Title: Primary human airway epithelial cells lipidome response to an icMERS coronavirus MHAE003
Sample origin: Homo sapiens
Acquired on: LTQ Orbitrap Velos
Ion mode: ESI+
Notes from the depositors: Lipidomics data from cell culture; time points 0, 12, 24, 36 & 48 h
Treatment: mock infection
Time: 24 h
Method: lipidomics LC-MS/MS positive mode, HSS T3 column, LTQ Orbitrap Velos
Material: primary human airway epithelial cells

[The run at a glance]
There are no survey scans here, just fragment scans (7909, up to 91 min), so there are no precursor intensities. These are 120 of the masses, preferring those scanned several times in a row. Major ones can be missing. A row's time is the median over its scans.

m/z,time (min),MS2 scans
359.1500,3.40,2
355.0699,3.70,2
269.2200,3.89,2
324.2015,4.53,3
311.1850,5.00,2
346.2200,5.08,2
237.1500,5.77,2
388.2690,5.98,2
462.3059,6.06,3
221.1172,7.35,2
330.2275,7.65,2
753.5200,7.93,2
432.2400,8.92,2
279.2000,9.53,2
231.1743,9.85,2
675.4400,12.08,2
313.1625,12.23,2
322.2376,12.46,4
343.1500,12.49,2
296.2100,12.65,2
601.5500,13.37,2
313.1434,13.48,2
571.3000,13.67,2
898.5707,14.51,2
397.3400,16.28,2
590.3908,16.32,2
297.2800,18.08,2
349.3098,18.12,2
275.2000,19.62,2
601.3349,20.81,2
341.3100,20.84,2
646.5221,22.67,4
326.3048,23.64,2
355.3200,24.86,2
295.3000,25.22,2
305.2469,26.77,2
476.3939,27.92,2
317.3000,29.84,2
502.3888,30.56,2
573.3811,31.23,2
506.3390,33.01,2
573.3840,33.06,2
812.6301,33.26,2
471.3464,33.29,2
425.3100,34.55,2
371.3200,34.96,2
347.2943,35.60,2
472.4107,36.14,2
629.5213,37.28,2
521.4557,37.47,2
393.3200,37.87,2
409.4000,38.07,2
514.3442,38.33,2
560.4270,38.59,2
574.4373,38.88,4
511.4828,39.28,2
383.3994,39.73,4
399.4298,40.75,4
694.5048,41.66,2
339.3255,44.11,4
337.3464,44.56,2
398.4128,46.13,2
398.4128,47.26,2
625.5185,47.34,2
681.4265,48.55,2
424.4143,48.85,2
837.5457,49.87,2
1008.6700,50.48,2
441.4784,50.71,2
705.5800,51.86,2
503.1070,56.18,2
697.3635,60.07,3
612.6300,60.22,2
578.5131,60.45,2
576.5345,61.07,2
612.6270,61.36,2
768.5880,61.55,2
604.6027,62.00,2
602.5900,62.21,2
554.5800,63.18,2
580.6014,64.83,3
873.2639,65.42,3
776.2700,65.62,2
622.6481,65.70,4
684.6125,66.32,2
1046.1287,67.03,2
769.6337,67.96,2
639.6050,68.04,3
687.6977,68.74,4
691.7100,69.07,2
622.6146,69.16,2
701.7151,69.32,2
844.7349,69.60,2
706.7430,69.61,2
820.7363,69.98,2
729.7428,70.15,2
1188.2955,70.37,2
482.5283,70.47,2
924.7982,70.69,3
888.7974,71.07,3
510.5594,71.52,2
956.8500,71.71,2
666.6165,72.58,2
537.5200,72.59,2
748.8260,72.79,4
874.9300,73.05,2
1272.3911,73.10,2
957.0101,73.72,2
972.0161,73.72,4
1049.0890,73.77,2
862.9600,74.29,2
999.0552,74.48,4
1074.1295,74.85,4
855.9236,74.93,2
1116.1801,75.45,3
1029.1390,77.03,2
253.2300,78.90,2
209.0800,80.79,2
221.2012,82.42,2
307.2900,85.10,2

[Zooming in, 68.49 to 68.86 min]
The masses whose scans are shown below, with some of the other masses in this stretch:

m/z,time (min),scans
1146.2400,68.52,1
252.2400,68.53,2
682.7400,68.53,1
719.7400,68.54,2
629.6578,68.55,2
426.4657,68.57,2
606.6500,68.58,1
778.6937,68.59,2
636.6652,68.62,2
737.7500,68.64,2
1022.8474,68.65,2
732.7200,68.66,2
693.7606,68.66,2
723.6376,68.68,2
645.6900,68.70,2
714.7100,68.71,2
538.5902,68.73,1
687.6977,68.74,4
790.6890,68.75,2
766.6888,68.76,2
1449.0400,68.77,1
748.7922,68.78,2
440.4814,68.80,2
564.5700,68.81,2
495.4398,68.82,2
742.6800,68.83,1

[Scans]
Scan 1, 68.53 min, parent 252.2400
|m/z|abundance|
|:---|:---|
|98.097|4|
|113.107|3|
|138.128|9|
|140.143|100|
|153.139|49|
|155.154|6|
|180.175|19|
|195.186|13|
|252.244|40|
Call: C15H30N3+; most likely C15H29N3 as [M+H]+. No structure assigned.
Peaks: 98.097: C6H12N+ | 138.128: C9H16N+ | 140.143: C9H18N+ | 153.139: C9H17N2+ | 155.154: C9H19N2+ | 180.175: C12H22N+ | 195.186: C12H23N2+ | 252.244: C15H30N3+ (precursor)

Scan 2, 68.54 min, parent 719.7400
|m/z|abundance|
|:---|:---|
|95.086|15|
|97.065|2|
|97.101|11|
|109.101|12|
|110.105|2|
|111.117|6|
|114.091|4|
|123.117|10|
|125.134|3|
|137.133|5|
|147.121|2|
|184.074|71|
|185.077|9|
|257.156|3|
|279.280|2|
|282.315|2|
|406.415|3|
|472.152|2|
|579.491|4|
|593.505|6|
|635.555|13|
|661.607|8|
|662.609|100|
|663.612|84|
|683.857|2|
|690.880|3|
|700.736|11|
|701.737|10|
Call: Fragments with one fitting formula: 123.117 C9H15+, 111.117 C8H15+, 109.101 C8H13+, 97.101 C7H13+, 95.086 C7H11+.

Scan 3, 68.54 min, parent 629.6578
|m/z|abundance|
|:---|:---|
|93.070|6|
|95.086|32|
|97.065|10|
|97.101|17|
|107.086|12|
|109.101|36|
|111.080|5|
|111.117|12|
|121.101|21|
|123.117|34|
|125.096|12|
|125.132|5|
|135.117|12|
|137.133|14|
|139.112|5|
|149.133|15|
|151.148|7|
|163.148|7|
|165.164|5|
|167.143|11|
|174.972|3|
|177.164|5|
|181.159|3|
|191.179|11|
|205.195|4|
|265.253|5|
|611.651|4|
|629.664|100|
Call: Best ion formula, uncertain: C44H85O+.
Peaks: 93.070: C7H9+ | 95.086: C7H11+ | 97.065: C6H9O+ | 97.101: C7H13+ | 107.086: C8H11+ | 109.101: C8H13+ | 111.080: C7H11O+ | 111.117: C8H15+ | 121.101: C9H13+ | 123.117: C9H15+ | 125.096: C8H13O+ | 125.132: C9H17+ | 135.117: C10H15+ | 137.133: C10H17+ | 139.112: C9H15O+ | 149.133: C11H17+ | 151.148: C11H19+ | 163.148: C12H19+ | 165.164: C12H21+ | 167.143: C11H19O+ | 177.164: C13H21+ | 181.159: C12H21O+ | 191.179: C14H23+ | 205.195: C15H25+ | 265.253: C18H33O+ | 611.651: C44H83+ | 629.664: C44H85O+ (precursor)

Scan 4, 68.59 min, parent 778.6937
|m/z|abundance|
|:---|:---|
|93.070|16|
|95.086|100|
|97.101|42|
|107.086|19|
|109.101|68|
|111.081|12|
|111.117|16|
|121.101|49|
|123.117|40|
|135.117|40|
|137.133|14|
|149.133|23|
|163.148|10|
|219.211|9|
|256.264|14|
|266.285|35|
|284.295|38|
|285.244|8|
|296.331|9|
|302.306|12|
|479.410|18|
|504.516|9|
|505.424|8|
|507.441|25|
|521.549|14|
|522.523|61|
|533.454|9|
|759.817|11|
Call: Best ion formula, uncertain: C48H92NO6+. Likely class: Glycerolipids.
Peaks: 93.070: C7H9+ | 95.086: C7H11+ | 97.101: C7H13+ | 107.086: C8H11+ | 109.101: C8H13+ | 111.081: C7H11O+ | 111.117: C8H15+ | 121.101: C9H13+ | 123.117: C9H15+ | 135.117: C10H15+ | 137.133: C10H17+ | 149.133: C11H17+ | 163.148: C12H19+ | 219.211: C16H27+ | 256.264: C16H34NO+ | 266.285: C18H36N+ | 284.295: C18H38NO+ | 285.244: C17H33O3+ | 296.331: C20H42N+ | 302.306: C18H40NO2+ | 479.410: C30H55O4+ | 504.516: C34H66NO+ | 505.424: C32H57O4+ | 507.441: C32H59O4+ | 522.523: C34H68NO2+ | 533.454: C34H61O4+

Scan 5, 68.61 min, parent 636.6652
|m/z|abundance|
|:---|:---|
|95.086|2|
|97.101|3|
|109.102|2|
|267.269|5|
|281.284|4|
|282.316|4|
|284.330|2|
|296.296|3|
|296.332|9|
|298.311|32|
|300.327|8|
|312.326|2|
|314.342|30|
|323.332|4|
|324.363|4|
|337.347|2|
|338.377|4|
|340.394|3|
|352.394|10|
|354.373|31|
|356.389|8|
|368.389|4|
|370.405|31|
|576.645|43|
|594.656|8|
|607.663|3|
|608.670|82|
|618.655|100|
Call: C42H86NO2+; most likely C42H85NO2 as [M+H]+. No structure assigned.
Peaks: 267.269: C18H35O+ | 282.316: C19H40N+ | 296.332: C20H42N+ | 298.311: C19H40NO+ | 300.327: C19H42NO+ | 314.342: C20H44NO+ | 323.332: C22H43O+ | 324.363: C22H46N+ | 352.394: C24H50N+ | 354.373: C23H48NO+ | 356.389: C23H50NO+ | 370.405: C24H52NO+ | 576.645: C40H82N+ | 594.656: C40H84NO+ | 608.670: C41H86NO+ | 618.655: C42H84NO+

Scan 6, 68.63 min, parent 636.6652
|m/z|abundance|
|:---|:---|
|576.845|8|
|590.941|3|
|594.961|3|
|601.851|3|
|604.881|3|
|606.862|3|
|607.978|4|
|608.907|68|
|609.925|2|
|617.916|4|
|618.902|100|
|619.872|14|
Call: Ion formula C42H86NO2+; adduct and structure open. This scan alone may not settle the call.

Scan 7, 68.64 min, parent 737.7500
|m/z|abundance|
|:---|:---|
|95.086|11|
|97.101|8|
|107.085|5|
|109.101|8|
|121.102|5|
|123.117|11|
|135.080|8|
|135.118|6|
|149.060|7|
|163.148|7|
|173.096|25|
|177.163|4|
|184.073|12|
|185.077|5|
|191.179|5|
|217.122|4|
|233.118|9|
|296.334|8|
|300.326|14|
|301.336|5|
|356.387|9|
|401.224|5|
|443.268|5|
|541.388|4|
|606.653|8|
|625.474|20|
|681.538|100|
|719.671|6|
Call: Fragments with one fitting formula: 163.148 C12H19+, 135.118 C10H15+, 123.117 C9H15+, 121.102 C9H13+, 109.101 C8H13+, 107.085 C8H11+, 97.101 C7H13+, 95.086 C7H11+.

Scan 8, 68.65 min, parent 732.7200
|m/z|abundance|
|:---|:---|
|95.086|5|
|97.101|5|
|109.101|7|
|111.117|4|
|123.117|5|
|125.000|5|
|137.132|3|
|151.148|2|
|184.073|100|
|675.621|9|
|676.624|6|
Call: Fragments with one fitting formula: 123.117 C9H15+, 109.101 C8H13+, 97.101 C7H13+.

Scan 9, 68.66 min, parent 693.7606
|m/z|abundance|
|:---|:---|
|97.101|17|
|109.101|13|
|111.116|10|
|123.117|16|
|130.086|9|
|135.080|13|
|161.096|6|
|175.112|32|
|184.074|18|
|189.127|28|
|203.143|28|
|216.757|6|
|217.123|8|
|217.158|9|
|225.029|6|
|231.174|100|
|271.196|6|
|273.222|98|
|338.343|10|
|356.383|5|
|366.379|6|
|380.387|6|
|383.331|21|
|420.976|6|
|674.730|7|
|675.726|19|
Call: Fragments with one fitting formula: 123.117 C9H15+, 111.116 C8H15+, 109.101 C8H13+, 97.101 C7H13+. Tentative formulas, best first: C46H97N2O+, score 0.17.

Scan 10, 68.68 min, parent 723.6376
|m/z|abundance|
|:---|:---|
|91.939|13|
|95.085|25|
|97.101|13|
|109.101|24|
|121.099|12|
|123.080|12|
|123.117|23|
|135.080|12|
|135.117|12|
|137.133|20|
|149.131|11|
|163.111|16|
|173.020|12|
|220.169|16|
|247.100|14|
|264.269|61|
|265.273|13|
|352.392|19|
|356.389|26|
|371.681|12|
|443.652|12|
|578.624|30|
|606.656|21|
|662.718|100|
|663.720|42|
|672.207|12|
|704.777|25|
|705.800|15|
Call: Fragments with one fitting formula: 137.133 C10H17+, 135.117 C10H15+, 123.117 C9H15+, 109.101 C8H13+, 97.101 C7H13+, 95.085 C7H11+.

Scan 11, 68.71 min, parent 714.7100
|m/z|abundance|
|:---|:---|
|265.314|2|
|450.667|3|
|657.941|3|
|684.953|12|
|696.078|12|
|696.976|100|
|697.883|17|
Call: Ion formula C48H92NO2+; adduct and structure open. This scan alone may not settle the call. Much of the strong signal is not assigned to this ion.

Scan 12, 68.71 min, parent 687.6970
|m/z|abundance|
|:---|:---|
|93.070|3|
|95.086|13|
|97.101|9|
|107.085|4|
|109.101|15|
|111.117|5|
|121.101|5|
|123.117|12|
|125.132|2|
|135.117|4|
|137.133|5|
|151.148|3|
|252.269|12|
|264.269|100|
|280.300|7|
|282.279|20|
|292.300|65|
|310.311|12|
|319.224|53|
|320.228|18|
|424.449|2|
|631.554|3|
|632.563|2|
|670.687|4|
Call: Fragments with one fitting formula: 123.117 C9H15+, 109.101 C8H13+, 97.101 C7H13+, 95.086 C7H11+.

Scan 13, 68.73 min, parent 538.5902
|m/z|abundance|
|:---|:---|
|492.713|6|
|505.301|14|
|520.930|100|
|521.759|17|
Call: Best ion formula, uncertain: C36H76NO+.

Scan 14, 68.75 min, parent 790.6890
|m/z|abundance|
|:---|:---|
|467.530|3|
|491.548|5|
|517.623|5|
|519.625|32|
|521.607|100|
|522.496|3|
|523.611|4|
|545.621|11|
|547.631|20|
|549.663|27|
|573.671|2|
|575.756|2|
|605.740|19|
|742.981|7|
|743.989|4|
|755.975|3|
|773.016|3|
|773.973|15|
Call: Best ion formula, uncertain: C49H92NO6+.

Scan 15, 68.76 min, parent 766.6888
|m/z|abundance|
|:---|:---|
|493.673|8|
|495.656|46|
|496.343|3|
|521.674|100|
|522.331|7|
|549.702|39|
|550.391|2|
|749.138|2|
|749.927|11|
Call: Ion formula C47H92NO6+; adduct and structure open. This scan alone may not settle the call. Much of the strong signal is not assigned to this ion.

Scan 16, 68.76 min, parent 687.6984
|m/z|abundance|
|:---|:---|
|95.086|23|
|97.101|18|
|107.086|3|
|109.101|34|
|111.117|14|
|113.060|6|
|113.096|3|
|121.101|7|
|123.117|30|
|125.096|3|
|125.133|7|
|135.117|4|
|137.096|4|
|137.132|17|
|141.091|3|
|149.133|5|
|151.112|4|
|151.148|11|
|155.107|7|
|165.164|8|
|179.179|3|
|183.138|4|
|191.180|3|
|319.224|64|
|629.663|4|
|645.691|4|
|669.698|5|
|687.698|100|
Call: Fragments with one fitting formula: 165.164 C12H21+, 151.148 C11H19+, 149.133 C11H17+, 137.132 C10H17+, 135.117 C10H15+, 125.133 C9H17+, 123.117 C9H15+, 121.101 C9H13+, 111.117 C8H15+, 109.101 C8H13+, 107.086 C8H11+, 97.101 C7H13+, 95.086 C7H11+.

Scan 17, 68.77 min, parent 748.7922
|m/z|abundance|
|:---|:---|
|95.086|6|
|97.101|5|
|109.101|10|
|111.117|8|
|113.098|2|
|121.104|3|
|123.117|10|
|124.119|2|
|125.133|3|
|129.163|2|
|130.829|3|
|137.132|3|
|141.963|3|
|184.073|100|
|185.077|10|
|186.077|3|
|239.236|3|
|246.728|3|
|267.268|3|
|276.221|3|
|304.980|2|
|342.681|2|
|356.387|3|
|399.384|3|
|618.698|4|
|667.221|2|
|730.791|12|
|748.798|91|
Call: Fragments with one fitting formula: 123.117 C9H15+, 111.117 C8H15+, 109.101 C8H13+, 97.101 C7H13+, 95.086 C7H11+.

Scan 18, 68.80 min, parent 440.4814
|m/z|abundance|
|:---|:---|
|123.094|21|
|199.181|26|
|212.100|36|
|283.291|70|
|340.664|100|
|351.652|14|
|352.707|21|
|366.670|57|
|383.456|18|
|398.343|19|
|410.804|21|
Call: Ion formula C29H62NO+; adduct and structure open. This scan alone may not settle the call. Much of the strong signal is not assigned to this ion.

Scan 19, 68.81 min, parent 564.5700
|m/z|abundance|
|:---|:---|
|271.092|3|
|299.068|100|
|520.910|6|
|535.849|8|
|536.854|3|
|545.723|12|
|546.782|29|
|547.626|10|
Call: Best ion formula, uncertain: C37H74NO2+.

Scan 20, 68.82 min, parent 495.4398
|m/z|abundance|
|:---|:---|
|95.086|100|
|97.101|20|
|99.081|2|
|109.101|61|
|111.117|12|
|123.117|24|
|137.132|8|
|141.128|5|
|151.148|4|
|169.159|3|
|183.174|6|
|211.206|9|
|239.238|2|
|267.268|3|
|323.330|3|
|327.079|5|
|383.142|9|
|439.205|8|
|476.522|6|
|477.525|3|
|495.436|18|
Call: Best ion formula, uncertain: C31H59O4+.
Peaks: 95.086: C7H11+ | 97.101: C7H13+ | 109.101: C8H13+ | 111.117: C8H15+ | 123.117: C9H15+ | 137.132: C10H17+ | 141.128: C9H17O+ | 183.174: C12H23O+ | 211.206: C14H27O+ | 495.436: C31H59O4+ (precursor)

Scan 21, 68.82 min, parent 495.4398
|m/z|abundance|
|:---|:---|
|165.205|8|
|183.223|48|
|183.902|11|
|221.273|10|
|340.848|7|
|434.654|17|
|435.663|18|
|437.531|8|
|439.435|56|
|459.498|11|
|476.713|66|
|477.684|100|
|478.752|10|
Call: Ion formula C31H59O4+; adduct and structure open. This scan alone may not settle the call.

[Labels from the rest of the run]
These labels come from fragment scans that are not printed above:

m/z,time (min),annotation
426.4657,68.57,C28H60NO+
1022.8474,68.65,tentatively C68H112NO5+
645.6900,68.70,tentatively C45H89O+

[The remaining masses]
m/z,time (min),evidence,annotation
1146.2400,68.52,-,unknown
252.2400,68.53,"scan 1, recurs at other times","probably C15H29N3 [M+H]+ (perhaps background, or a peak's tail)"
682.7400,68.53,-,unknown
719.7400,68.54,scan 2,unknown
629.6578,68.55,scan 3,tentatively C44H85O+
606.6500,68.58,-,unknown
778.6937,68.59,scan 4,tentatively C48H92NO6+
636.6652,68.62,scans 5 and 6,probably C42H85NO2 [M+H]+
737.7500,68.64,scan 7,unknown
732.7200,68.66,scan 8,unknown
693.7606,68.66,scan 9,unknown
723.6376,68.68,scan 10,unknown
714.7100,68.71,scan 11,probably C48H92NO2+ (the spectrum may be mixed)
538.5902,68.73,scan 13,tentatively C36H76NO+
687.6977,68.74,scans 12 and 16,unknown
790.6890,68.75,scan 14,tentatively C49H92NO6+
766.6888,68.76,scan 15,probably C47H92NO6+ (the spectrum may be mixed)
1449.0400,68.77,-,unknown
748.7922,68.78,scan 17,unknown
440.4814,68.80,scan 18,probably C29H62NO+ (the spectrum may be mixed)
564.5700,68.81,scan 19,tentatively C37H74NO2+
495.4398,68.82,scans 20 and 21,tentatively C31H59O4+
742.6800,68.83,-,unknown